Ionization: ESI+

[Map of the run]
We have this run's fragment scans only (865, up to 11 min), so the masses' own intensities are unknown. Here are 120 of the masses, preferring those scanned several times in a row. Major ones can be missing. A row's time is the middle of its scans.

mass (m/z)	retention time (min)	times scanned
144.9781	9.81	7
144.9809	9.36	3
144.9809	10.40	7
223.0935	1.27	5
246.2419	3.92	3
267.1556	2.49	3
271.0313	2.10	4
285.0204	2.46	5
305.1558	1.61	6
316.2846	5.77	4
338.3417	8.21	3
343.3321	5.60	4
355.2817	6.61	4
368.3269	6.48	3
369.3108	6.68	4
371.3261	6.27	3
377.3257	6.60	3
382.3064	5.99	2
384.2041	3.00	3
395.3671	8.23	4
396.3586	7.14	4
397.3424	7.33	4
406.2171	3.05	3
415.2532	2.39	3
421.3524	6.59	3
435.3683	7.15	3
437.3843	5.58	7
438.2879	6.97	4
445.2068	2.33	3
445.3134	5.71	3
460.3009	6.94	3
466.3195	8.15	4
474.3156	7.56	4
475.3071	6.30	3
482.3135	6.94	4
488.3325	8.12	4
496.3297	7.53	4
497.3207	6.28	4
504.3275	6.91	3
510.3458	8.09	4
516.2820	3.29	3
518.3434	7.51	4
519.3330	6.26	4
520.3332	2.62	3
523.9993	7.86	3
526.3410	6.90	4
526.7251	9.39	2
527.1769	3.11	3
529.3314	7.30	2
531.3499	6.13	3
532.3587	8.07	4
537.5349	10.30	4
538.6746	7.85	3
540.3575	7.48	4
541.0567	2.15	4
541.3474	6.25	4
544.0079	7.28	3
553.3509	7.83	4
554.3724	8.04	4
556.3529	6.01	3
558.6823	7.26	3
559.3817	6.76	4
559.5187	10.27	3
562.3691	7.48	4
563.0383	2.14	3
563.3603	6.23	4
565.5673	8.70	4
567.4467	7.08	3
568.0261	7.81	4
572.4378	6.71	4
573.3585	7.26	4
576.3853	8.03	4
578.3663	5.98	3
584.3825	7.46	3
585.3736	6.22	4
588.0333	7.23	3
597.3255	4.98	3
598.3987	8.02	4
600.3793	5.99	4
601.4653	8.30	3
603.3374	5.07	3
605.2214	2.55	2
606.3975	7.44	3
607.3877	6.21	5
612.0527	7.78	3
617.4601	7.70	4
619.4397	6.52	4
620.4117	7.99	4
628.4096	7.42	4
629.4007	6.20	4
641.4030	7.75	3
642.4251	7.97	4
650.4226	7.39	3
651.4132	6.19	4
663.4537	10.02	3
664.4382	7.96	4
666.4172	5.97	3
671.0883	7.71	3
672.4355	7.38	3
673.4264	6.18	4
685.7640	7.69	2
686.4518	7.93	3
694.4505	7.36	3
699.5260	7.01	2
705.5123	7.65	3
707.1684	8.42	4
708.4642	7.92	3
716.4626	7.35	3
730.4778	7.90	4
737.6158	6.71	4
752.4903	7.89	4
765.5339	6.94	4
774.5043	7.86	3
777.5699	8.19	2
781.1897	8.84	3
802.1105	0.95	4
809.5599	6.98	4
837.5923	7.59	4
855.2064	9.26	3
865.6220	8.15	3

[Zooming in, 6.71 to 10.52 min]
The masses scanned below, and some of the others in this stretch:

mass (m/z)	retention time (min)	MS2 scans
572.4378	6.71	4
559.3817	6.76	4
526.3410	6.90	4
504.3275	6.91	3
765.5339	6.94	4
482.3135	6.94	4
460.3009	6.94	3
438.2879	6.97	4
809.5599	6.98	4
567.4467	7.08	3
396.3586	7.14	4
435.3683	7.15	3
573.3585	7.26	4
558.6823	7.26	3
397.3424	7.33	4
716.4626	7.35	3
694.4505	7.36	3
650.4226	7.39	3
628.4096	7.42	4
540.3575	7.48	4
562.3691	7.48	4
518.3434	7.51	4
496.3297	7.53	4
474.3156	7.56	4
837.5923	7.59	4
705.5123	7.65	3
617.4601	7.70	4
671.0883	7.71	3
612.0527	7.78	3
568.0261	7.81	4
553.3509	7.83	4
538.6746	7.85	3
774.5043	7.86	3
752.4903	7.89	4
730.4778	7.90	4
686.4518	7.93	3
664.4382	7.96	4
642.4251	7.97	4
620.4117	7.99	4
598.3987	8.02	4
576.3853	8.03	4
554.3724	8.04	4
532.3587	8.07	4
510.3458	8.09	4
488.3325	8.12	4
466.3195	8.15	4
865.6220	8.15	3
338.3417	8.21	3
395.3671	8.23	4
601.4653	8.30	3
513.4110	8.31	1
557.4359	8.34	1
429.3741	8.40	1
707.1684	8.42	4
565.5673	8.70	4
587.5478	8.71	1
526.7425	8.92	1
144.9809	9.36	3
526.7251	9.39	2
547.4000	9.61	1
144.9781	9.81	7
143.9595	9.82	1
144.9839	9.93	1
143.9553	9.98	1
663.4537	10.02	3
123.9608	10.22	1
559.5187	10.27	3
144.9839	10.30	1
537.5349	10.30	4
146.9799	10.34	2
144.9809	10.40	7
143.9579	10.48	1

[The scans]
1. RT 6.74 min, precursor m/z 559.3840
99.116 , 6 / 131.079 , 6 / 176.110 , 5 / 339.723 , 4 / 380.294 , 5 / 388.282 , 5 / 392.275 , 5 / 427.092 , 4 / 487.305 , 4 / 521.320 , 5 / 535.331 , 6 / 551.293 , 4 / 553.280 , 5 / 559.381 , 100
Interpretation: Tentative composition C28H56NaO9+. A better scan would help confirm this.

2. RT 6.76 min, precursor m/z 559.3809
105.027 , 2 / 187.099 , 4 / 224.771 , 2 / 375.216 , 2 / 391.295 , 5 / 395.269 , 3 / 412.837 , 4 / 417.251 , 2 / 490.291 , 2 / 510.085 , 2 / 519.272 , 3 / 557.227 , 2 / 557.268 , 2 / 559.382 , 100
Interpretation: Tentative composition C28H56NaO9+. A better scan would help confirm this.

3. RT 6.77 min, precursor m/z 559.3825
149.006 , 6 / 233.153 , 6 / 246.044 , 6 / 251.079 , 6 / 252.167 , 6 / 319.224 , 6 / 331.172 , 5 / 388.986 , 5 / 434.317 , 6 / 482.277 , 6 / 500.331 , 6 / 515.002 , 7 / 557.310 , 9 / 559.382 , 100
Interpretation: Tentative composition C28H56NaO9+. A better scan would help confirm this.

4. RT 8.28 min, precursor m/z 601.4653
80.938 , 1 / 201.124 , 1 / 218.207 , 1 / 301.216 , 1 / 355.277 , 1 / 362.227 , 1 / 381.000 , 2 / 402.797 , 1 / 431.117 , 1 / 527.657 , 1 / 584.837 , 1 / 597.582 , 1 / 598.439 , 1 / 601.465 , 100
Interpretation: Tentative composition C32H66NaO8+. This ion alone may not settle the call.

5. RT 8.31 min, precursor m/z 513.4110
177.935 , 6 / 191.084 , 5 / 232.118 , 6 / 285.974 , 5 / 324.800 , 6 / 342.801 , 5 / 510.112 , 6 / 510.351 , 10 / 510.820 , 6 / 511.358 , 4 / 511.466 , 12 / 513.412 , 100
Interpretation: Tentative composition C28H58NaO6+. This ion alone may not settle the call.

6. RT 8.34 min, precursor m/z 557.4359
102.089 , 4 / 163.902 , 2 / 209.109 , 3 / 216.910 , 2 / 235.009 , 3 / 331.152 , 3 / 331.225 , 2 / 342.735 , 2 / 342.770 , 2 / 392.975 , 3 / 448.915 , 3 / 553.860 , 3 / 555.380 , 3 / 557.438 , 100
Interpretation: Tentative composition C30H62NaO7+. This ion alone may not settle the call.

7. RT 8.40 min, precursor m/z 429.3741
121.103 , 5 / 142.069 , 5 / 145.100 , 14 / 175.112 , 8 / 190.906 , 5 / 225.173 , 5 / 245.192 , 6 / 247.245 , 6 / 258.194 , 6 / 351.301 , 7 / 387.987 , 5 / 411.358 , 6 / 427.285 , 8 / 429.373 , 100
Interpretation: Composition C29H49O2+; not identified further. A better scan would help confirm this.

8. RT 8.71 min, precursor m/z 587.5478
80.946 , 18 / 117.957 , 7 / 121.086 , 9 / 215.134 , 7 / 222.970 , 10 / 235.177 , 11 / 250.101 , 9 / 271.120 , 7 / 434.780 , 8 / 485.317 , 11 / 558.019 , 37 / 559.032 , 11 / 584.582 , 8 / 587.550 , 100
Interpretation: Tentative composition C36H72N2NaO2+. This ion alone may not settle the call.

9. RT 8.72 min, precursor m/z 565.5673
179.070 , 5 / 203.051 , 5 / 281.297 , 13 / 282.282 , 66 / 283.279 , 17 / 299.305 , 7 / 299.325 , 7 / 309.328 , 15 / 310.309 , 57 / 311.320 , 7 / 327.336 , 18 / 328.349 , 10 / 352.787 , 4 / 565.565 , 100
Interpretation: Tentative composition C36H73N2O2+.

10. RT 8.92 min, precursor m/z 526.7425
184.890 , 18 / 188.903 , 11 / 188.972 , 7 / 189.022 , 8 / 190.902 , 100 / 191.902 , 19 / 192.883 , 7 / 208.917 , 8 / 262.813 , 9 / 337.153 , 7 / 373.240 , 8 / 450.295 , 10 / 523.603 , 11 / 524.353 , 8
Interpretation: Likely inorganic or metal-containing ion. Confidence 0.65.

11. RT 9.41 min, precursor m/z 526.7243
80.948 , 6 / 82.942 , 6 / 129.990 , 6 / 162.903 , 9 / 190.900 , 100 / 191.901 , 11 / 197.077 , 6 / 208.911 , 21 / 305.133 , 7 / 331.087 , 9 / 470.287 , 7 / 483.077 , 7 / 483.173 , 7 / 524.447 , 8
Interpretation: Likely inorganic or metal-containing ion. A better scan would help confirm this. Confidence 0.74.

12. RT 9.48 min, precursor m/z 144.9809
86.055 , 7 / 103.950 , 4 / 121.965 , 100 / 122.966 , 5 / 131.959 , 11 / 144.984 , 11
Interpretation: Likely inorganic or metal-containing ion. Confidence 0.80.

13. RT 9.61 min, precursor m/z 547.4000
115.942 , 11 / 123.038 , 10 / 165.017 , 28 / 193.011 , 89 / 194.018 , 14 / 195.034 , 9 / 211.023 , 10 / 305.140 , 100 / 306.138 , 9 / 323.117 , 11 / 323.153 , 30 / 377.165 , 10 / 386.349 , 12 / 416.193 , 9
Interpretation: C33H55O6+; most likely C33H54O6 as [M+H]+. No structure assigned.

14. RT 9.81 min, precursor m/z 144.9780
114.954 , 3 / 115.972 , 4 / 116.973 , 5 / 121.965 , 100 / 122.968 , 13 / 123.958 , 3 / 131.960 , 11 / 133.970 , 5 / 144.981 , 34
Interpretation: Likely inorganic or metal-containing ion. Confidence 0.80.

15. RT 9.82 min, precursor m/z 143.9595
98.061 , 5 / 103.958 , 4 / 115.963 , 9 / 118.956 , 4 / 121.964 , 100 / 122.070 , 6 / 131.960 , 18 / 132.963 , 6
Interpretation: Likely inorganic or metal-containing ion. A better scan would help confirm this. Confidence 0.78.

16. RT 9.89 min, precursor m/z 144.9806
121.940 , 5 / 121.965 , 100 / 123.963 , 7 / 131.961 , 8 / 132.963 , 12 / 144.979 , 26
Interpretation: Likely inorganic or metal-containing ion. Confidence 0.80.

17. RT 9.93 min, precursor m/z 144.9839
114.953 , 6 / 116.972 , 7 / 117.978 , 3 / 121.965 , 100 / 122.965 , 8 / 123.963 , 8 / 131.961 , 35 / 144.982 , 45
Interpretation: Likely inorganic or metal-containing ion. Confidence 0.80.

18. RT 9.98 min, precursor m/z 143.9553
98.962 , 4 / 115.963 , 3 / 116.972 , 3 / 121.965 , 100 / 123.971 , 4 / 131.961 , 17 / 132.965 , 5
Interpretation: Likely inorganic or metal-containing ion. Confidence 0.80.

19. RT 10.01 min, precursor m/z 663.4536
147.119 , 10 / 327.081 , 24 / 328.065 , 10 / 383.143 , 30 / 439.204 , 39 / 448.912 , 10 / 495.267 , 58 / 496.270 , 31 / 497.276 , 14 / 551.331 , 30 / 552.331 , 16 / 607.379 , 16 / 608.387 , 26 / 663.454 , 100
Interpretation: C42H64O4P+; most likely C42H63O4P as [M+H]+. No structure assigned.

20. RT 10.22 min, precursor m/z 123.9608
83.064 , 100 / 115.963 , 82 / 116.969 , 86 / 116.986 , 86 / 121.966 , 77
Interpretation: Likely inorganic or metal-containing ion. Confidence 0.65.

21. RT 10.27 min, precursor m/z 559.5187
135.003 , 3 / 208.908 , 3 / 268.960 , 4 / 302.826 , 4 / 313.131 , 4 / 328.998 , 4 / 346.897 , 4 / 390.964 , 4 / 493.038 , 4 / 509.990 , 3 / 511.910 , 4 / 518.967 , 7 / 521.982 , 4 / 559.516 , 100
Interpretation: Tentative composition C34H68N2NaO2+. This ion alone may not settle the call.

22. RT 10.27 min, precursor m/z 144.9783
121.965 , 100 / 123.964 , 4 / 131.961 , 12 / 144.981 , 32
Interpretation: Likely inorganic or metal-containing ion. Confidence 0.80.

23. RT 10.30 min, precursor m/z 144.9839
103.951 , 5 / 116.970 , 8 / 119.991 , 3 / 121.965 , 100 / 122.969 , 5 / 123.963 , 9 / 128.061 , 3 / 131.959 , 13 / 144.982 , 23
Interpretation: Likely inorganic or metal-containing ion. Confidence 0.80.

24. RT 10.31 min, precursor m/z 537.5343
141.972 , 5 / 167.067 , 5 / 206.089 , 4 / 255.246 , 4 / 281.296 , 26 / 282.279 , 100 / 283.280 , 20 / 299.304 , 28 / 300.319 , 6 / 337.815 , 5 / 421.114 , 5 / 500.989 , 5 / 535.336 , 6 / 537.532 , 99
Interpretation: [M+H]+ of C34H68N2O2; a weak lead is N-[2-(hexadecanoylamino)ethyl]hexadecanamide, CCCCCCCCCCCCCCCC(=O)NCCNC(=O)CCCCCCCCCCCCCCC or something close to it. Confidence 0.66. Likely class: Fatty Acyls.
Peak assignments:
- 537.532: C34H69N2O2+ precursor
- 299.304: C18H39N2O+
- 282.279: C18H36NO+
- 281.296: C18H37N2+

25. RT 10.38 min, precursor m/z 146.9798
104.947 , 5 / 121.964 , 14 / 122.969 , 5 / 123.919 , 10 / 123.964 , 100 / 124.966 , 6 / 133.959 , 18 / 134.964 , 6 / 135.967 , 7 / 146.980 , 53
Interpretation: Likely inorganic or metal-containing ion. Confidence 0.80.

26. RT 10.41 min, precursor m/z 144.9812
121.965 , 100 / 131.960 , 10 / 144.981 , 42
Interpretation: Likely inorganic or metal-containing ion. Confidence 0.80.

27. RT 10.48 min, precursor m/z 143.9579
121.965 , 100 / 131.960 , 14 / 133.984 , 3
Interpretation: Likely inorganic or metal-containing ion. A better scan would help confirm this. Confidence 0.78.

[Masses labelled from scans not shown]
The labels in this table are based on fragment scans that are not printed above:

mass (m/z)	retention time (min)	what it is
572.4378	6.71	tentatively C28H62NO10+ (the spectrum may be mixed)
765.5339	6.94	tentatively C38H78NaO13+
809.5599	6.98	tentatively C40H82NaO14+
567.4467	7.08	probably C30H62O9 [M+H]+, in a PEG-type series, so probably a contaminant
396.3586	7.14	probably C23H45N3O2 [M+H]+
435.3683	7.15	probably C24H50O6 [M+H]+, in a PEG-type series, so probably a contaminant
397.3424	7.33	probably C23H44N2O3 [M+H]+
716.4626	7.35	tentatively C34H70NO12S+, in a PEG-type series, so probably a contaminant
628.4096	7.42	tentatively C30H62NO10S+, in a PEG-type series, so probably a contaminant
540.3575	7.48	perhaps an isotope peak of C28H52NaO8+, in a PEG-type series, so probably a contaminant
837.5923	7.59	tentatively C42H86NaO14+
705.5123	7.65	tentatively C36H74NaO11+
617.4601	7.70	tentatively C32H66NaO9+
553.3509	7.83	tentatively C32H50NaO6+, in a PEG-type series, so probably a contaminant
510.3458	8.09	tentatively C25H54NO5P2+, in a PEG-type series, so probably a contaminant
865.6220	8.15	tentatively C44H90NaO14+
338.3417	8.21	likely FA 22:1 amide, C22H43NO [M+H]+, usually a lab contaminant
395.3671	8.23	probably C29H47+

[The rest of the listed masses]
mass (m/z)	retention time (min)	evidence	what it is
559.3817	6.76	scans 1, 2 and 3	tentatively C28H56NaO9+
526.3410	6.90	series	likely an ethoxylated polymer, one of a series with steps of C2H4O
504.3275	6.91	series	likely an ethoxylated polymer, one of a series with steps of C2H4O
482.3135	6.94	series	likely an ethoxylated polymer, one of a series with steps of C2H4O
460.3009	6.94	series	likely an ethoxylated polymer, one of a series with steps of C2H4O
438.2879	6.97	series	likely an ethoxylated polymer, one of a series with steps of C2H4O
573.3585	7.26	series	likely an ethoxylated polymer, one of a series with steps of C2H4O
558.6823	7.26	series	likely an ethoxylated polymer, one of a series with steps of C2H4O
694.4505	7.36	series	likely an ethoxylated polymer, one of a series with steps of C2H4O
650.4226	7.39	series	likely an ethoxylated polymer, one of a series with steps of C2H4O
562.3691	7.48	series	likely an ethoxylated polymer, one of a series with steps of C2H4O
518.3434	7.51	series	likely an ethoxylated polymer, one of a series with steps of C2H4O
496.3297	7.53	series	likely an ethoxylated polymer, one of a series with steps of C2H4O
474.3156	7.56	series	likely an ethoxylated polymer, one of a series with steps of C2H4O
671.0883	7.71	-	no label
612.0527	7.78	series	likely an ethoxylated polymer, one of a series with steps of C2H4O
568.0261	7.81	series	likely an ethoxylated polymer, one of a series with steps of C2H4O
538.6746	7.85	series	likely an ethoxylated polymer, one of a series with steps of C2H4O
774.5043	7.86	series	likely an ethoxylated polymer, one of a series with steps of C2H4O
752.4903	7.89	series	likely an ethoxylated polymer, one of a series with steps of C2H4O
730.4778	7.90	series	likely an ethoxylated polymer, one of a series with steps of C2H4O
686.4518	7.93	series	likely an ethoxylated polymer, one of a series with steps of C2H4O
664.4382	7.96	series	likely an ethoxylated polymer, one of a series with steps of C2H4O
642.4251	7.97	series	likely an ethoxylated polymer, one of a series with steps of C2H4O
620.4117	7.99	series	likely an ethoxylated polymer, one of a series with steps of C2H4O
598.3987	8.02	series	likely an ethoxylated polymer, one of a series with steps of C2H4O
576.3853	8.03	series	likely an ethoxylated polymer, one of a series with steps of C2H4O
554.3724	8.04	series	likely an ethoxylated polymer, one of a series with steps of C2H4O
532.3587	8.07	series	likely an ethoxylated polymer, one of a series with steps of C2H4O
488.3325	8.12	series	likely an ethoxylated polymer, one of a series with steps of C2H4O
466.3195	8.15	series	likely an ethoxylated polymer, one of a series with steps of C2H4O
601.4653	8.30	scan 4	tentatively C32H66NaO8+
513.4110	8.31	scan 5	tentatively C28H58NaO6+
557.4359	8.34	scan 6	tentatively C30H62NaO7+
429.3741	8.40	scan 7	probably C29H49O2+
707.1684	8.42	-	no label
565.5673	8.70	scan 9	tentatively C36H73N2O2+
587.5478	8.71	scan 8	tentatively C36H72N2NaO2+
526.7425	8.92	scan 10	probably an inorganic or metal-containing ion
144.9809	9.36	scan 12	probably an inorganic or metal-containing ion
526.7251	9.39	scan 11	probably an inorganic or metal-containing ion
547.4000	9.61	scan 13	probably C33H54O6 [M+H]+
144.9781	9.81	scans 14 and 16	probably an inorganic or metal-containing ion
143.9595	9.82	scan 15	probably an inorganic or metal-containing ion
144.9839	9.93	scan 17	probably an inorganic or metal-containing ion
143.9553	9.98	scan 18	probably an inorganic or metal-containing ion
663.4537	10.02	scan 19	probably C42H63O4P [M+H]+
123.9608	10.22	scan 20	probably an inorganic or metal-containing ion
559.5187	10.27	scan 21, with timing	probably [M+Na]+ of the molecule that gives 537.5349 (tentatively N-[2-(hexadecanoylamino)ethyl]hexadecanamide or an isomer), usually a lab contaminant
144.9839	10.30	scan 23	probably an inorganic or metal-containing ion
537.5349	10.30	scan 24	tentatively N-[2-(hexadecanoylamino)ethyl]hexadecanamide or an isomer, C34H68N2O2 [M+H]+, usually a lab contaminant
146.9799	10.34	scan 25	probably an inorganic or metal-containing ion
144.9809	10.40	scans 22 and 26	probably an inorganic or metal-containing ion
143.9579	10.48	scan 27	probably an inorganic or metal-containing ion

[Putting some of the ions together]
- At 10.30 min, 2 masses probably come from one molecule, tentatively N-[2-(hexadecanoylamino)ethyl]hexadecanamide or an isomer (C34H68N2O2), usually a lab contaminant: 537.5349 [M+H]+ and 559.5187 [M+Na]+.